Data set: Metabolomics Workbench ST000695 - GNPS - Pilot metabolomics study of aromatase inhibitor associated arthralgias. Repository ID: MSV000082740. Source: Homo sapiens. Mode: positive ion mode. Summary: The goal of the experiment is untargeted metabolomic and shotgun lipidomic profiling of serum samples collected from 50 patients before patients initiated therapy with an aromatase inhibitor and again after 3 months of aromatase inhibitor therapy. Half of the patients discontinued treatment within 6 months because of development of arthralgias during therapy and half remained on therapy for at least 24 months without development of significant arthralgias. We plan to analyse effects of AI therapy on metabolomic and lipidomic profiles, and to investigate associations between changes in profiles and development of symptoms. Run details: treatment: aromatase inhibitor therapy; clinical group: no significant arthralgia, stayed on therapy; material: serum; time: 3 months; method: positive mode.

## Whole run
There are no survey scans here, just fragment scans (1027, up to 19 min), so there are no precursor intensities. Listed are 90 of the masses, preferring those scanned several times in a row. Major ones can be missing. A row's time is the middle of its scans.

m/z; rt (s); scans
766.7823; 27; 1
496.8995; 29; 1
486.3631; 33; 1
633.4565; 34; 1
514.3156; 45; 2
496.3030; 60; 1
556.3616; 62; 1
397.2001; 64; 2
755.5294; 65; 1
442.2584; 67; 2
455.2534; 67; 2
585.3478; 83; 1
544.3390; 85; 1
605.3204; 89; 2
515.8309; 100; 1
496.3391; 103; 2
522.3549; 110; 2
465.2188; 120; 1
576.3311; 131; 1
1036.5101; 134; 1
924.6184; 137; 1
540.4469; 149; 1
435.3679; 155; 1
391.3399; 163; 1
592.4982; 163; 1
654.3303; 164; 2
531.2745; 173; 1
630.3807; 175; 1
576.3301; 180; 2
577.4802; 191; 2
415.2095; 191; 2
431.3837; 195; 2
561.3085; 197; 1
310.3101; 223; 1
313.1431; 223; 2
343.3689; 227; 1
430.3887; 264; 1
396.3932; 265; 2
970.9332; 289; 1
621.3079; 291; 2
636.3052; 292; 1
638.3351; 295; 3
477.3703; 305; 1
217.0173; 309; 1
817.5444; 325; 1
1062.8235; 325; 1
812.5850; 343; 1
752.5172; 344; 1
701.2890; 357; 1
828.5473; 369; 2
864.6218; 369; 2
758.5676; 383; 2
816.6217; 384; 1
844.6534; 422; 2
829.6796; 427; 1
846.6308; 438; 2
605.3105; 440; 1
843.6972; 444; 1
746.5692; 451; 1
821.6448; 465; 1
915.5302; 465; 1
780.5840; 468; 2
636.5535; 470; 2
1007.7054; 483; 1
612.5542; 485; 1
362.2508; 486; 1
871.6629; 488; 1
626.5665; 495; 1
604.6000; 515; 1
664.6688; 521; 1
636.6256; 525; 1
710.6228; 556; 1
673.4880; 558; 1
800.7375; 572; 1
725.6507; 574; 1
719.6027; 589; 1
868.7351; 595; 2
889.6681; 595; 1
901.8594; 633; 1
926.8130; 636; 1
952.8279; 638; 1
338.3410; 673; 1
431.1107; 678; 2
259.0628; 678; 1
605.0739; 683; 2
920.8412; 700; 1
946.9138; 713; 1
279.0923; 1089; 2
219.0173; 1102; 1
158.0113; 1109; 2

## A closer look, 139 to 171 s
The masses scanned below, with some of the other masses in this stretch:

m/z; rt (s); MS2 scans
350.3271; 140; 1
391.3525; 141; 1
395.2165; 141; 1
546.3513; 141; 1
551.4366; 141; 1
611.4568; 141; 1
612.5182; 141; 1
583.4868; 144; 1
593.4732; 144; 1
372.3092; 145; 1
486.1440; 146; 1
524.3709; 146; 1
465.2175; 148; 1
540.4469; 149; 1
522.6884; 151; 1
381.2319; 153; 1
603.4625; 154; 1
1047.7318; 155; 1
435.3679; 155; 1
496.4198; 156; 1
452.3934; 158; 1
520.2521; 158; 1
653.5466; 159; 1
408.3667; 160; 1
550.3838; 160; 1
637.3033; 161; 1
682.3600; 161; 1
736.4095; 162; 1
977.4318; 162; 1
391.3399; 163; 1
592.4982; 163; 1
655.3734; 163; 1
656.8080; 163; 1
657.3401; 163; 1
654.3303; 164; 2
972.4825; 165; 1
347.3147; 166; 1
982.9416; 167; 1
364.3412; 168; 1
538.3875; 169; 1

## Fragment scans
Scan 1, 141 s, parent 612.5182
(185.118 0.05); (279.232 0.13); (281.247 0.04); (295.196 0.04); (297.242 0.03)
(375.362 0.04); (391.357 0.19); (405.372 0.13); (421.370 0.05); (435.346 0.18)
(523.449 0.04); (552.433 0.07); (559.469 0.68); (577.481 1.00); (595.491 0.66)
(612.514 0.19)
Likely formula C36H66O6 ([M+NH4]+, ion C36H70NO6+). Confidence 0.86.
Annotated peaks:
- m/z 185.118 C10H17O3+
- m/z 279.232 C18H31O2+
- m/z 391.357 C26H47O2+
- m/z 405.372 C27H49O2+
- m/z 421.370 C27H49O3+
- m/z 559.469 C36H63O4+
- m/z 577.481 C36H65O5+
- m/z 595.491 C36H67O6+
- m/z 612.514 C36H70NO6+ (precursor)

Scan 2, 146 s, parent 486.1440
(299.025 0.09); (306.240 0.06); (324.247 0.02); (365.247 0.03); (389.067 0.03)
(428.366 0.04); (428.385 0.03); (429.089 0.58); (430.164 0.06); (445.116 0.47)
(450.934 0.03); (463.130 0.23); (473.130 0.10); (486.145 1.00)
Likely siloxane background ion. Confidence 0.95.

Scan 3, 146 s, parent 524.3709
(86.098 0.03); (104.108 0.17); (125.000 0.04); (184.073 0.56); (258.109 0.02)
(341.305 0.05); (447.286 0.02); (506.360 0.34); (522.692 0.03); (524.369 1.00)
lysophosphatidylcholine; LPC 18:0; C26H54NO7P; [M+H]+.
Annotated peaks:
- m/z 104.108 C5H14NO+
- m/z 125.000 C2H6O4P+
- m/z 184.073 C5H15NO4P+
- m/z 258.109 C8H21NO6P+
- m/z 341.305 C21H41O3+
- m/z 506.360 C26H53NO6P+
- m/z 524.369 C26H55NO7P+ (precursor)

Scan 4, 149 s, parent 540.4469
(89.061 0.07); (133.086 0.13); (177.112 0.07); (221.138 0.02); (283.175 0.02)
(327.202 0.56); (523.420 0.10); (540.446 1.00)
Likely formula C28H58O8 ([M+NH4]+, ion C28H62NO8+). Confidence 0.87.
Annotated peaks:
- m/z 327.202 C14H31O8+
- m/z 523.420 C28H59O8+
- m/z 540.446 C28H62NO8+ (precursor)
Structure candidates for C28H58O8 [M+NH4]+, most likely first:
- CCCCCCCCCCCCCCOCCOCCOCCOCCOCCOCCOCCO 0.26
- CCCCCCCCCCCCC(C)OCCOCCOCCOCCOCCOCCOCCO (in silico) 0.06
- something else 0.68

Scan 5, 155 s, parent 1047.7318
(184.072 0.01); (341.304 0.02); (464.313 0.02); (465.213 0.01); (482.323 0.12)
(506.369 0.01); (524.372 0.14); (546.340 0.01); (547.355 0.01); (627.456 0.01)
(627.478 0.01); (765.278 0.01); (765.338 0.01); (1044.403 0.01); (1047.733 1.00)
Composition C52H109N2O14P2+; not identified further. Confidence 0.90. Class: Glycerophospholipids.
Annotated peaks:
- m/z 341.304 C21H41O3+
- m/z 464.313 C23H47NO6P+
- m/z 627.478 C31H67N2O10+
- m/z 1047.733 C52H109N2O14P2+ (precursor)

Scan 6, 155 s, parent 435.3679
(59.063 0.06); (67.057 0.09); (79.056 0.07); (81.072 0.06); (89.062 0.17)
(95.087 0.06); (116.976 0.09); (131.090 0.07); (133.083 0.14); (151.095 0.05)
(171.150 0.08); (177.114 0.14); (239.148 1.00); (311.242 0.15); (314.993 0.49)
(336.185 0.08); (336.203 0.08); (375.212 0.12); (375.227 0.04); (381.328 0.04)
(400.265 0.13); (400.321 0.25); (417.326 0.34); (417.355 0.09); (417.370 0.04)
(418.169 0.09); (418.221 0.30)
Ion formula probably C24H51O6+. A better scan would help confirm this.

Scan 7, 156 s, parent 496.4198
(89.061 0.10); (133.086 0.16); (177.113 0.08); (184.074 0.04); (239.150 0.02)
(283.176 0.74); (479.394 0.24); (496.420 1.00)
Likely formula C26H54O7 ([M+NH4]+, ion C26H58NO7+). Confidence 0.99. Class: Organooxygen compounds.
Annotated peaks:
- m/z 283.176 C12H27O7+
- m/z 479.394 C26H55O7+
- m/z 496.420 C26H58NO7+ (precursor)

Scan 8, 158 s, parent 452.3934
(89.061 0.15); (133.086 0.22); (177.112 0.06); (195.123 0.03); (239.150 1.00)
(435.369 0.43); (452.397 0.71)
Likely formula C24H50O6 ([M+NH4]+, ion C24H54NO6+). Confidence 0.98. Class: Organooxygen compounds.
Annotated peaks:
- m/z 239.150 C10H23O6+
- m/z 435.369 C24H51O6+
- m/z 452.397 C24H54NO6+ (precursor)
Structure candidates for C24H50O6 [M+NH4]+, most likely first:
- CCCCCCCCCCCCCCOCCOCCOCCOCCOCCO 0.43
- CCCCCCCCCCCCC(C)OCCOCCOCCOCCOCCO (in silico) 0.05
- something else 0.52

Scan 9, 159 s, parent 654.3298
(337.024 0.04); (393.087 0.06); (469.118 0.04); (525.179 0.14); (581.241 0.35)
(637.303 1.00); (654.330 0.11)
Tentatively CC(C)(C)c1ccc(OP2(=O)OCC3(CO2)COP(=O)(Oc2ccc(C(C)(C)C)cc2C(C)(C)C)OC3)c(C(C)(C)C)c1 (C33H50O8P2, [M+NH4]+). Confidence 0.63.
Annotated peaks:
- m/z 393.087 C15H23O8P2+
- m/z 525.179 C25H35O8P2+
- m/z 581.241 C29H43O8P2+
- m/z 637.303 C33H51O8P2+
- m/z 654.330 C33H54NO8P2+ (precursor)
Structure candidates for C33H50O8P2 [M+NH4]+, most likely first:
- CC(C)(C)c1ccc(OP2(=O)OCC3(CO2)COP(=O)(Oc2ccc(C(C)(C)C)cc2C(C)(C)C)OC3)c(C(C)(C)C)c1 0.63
- something else 0.37

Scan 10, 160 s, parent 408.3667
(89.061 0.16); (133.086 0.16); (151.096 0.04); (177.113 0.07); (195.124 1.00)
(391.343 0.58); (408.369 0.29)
[M+NH4]+ of C22H46O5; a weak lead is 2-[2-[2-(2-tetradecoxyethoxy)ethoxy]ethoxy]ethanol, CCCCCCCCCCCCCCOCCOCCOCCOCCO or something close to it. Confidence 0.51. Class: Organooxygen compounds.
Annotated peaks:
- m/z 151.096 C6H15O4+
- m/z 195.124 C8H19O5+
- m/z 391.343 C22H47O5+
- m/z 408.369 C22H50NO5+ (precursor)

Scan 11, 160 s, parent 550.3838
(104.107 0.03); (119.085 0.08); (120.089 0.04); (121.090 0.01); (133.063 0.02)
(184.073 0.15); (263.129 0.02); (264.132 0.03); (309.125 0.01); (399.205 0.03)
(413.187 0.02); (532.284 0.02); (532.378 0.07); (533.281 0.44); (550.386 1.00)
Level 3: LPC 20:1 | C28H56NO7P | [M+H]+. Double-bond position and branching are not determined.
Annotated peaks:
- m/z 104.107 C5H14NO+
- m/z 119.085 C9H11+
- m/z 184.073 C5H15NO4P+
- m/z 263.129 C15H19O4+
- m/z 532.378 C28H55NO6P+
- m/z 550.386 C28H57NO7P+ (precursor)

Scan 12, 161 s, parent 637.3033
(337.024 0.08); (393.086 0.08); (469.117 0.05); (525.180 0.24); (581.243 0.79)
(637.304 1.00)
Appears at about the same time as scan 9, and together they fit one molecule, C33H50O8P2, as [M+NH4]+ there and [M+H]+ here. So this ion is probably C33H51O8P2+.
Annotated peaks:
- m/z 393.086 C15H23O8P2+
- m/z 469.117 C21H27O8P2+
- m/z 525.180 C25H35O8P2+
- m/z 581.243 C29H43O8P2+
- m/z 637.304 C33H51O8P2+ (precursor)

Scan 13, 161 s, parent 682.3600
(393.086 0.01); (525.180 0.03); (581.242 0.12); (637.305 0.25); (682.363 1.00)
Neutral losses: C2H7N to 637.305. Tentative formulas, best first: C31H56NO15+, score 0.18. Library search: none.

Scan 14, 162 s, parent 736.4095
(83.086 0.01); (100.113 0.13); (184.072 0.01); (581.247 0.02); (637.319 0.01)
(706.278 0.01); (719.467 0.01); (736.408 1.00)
Fragments with one fitting formula: 100.113 C6H14N+, 83.086 C6H11+. Tentative formulas, best first: C35H62NO15+, score 0.19. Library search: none.

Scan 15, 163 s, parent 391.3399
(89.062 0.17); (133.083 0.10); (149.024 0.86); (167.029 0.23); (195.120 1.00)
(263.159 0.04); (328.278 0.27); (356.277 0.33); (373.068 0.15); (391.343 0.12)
Appears at about the same time as scan 10, and together they fit one molecule, C22H46O5, as [M+NH4]+ there and [M+H]+ here. So this ion is probably C22H47O5+.

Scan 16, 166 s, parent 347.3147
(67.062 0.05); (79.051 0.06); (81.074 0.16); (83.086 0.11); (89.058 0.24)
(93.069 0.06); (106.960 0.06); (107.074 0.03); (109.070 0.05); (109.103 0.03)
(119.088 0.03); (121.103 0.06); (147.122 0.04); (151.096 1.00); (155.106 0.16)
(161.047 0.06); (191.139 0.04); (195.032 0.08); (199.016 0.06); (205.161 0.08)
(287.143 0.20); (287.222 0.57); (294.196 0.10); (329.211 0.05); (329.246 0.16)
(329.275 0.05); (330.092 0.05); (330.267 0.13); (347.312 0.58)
Ion formula probably C20H43O4+.

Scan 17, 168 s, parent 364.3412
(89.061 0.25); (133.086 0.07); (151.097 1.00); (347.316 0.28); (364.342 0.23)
Likely 2-[2-(2-tetradecoxyethoxy)ethoxy]ethanol, CCCCCCCCCCCCCCOCCOCCOCCO or a close isomer (C20H42O4, [M+NH4]+). Confidence 0.72. Class: Organooxygen compounds.
Annotated peaks:
- m/z 151.097 C6H15O4+
- m/z 347.316 C20H43O4+
- m/z 364.342 C20H46NO4+ (precursor)

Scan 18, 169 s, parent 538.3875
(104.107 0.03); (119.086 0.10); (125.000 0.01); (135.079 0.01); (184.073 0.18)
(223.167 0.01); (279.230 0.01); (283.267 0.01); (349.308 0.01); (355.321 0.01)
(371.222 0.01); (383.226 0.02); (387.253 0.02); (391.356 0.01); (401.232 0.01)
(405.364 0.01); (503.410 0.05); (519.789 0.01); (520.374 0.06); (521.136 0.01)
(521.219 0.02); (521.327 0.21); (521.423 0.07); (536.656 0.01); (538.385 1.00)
[M+H]+ of LPC 19:0, C27H56NO7P (rule-based lipid annotation).
Annotated peaks:
- m/z 104.107 C5H14NO+
- m/z 119.086 C9H11+
- m/z 125.000 C2H6O4P+
- m/z 184.073 C5H15NO4P+
- m/z 279.230 C18H31O2+
- m/z 355.321 C22H43O3+
- m/z 371.222 C16H36O7P+
- m/z 387.253 C17H40O7P+
- m/z 391.356 C26H47O2+
- m/z 520.374 C27H55NO6P+
- m/z 538.385 C27H57NO7P+ (precursor)

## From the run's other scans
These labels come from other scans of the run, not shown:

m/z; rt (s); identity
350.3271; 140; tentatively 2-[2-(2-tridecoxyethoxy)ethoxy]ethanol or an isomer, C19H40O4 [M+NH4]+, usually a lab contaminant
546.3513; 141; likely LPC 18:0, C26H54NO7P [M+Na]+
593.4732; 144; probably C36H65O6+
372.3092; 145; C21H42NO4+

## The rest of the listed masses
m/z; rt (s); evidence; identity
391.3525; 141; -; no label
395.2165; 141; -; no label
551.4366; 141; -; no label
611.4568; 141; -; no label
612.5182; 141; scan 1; probably C36H66O6 [M+NH4]+
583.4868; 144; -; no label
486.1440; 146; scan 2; probably a siloxane background ion
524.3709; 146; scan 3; LPC 18:0, C26H54NO7P [M+H]+
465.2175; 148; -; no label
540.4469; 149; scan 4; probably C28H58O8 [M+NH4]+, in a PEG-type series, so probably a contaminant
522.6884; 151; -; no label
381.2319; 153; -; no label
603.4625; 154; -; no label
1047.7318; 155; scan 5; C52H109N2O14P2+
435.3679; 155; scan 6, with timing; probably [M+H]+ of the molecule that gives 452.3934 (C24H50O6), in a PEG-type series, so probably a contaminant
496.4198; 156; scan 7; probably C26H54O7 [M+NH4]+, in a PEG-type series, so probably a contaminant
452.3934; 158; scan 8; probably C24H50O6 [M+NH4]+, in a PEG-type series, so probably a contaminant
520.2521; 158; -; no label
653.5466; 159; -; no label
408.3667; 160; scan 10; tentatively 2-[2-[2-(2-tetradecoxyethoxy)ethoxy]ethoxy]ethanol or an isomer, C22H46O5 [M+NH4]+, usually a lab contaminant
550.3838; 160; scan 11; LPC 20:1, C28H56NO7P [M+H]+
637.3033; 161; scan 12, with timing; probably [M+H]+ of the molecule that gives 654.3303 (C33H50O8P2), usually a lab contaminant
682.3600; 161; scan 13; no label
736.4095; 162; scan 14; no label
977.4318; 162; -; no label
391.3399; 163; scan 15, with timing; probably [M+H]+ of the molecule that gives 408.3667 (C22H46O5), usually a lab contaminant
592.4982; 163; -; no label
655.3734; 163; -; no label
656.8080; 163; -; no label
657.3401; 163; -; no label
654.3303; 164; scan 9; tentatively CC(C)(C)c1ccc(OP2(=O)OCC3(CO2)COP(=O)(Oc2ccc(C(C)(C)C)cc2C(C)(C)C)OC3)c(C(C)(C)C)c1, C33H50O8P2 [M+NH4]+, usually a lab contaminant
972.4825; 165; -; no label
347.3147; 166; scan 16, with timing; probably [M+H]+ of the molecule that gives 364.3412 (likely 2-[2-(2-tetradecoxyethoxy)ethoxy]ethanol or an isomer), usually a lab contaminant
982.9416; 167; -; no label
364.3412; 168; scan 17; likely 2-[2-(2-tetradecoxyethoxy)ethoxy]ethanol or an isomer, C20H42O4 [M+NH4]+, usually a lab contaminant
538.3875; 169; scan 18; LPC 19:0, C27H56NO7P [M+H]+

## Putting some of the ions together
- At 158 s, 2 masses probably come from one molecule, C24H50O6, in a PEG-type series, so probably a contaminant: 452.3934 [M+NH4]+ and 435.3679 [M+H]+.
- At 160 s, 2 masses probably come from one molecule, tentatively 2-[2-[2-(2-tetradecoxyethoxy)ethoxy]ethoxy]ethanol or an isomer (C22H46O5), usually a lab contaminant: 408.3667 [M+NH4]+ and 391.3399 [M+H]+.
- At 164 s, 2 masses probably come from one molecule, tentatively CC(C)(C)c1ccc(OP2(=O)OCC3(CO2)COP(=O)(Oc2ccc(C(C)(C)C)cc2C(C)(C)C)OC3)c(C(C)(C)C)c1 (C33H50O8P2), usually a lab contaminant: 654.3303 [M+NH4]+ and 637.3033 [M+H]+.
- At 168 s, 2 masses probably come from one molecule, likely 2-[2-(2-tetradecoxyethoxy)ethoxy]ethanol or an isomer (C20H42O4), usually a lab contaminant: 364.3412 [M+NH4]+ and 347.3147 [M+H]+.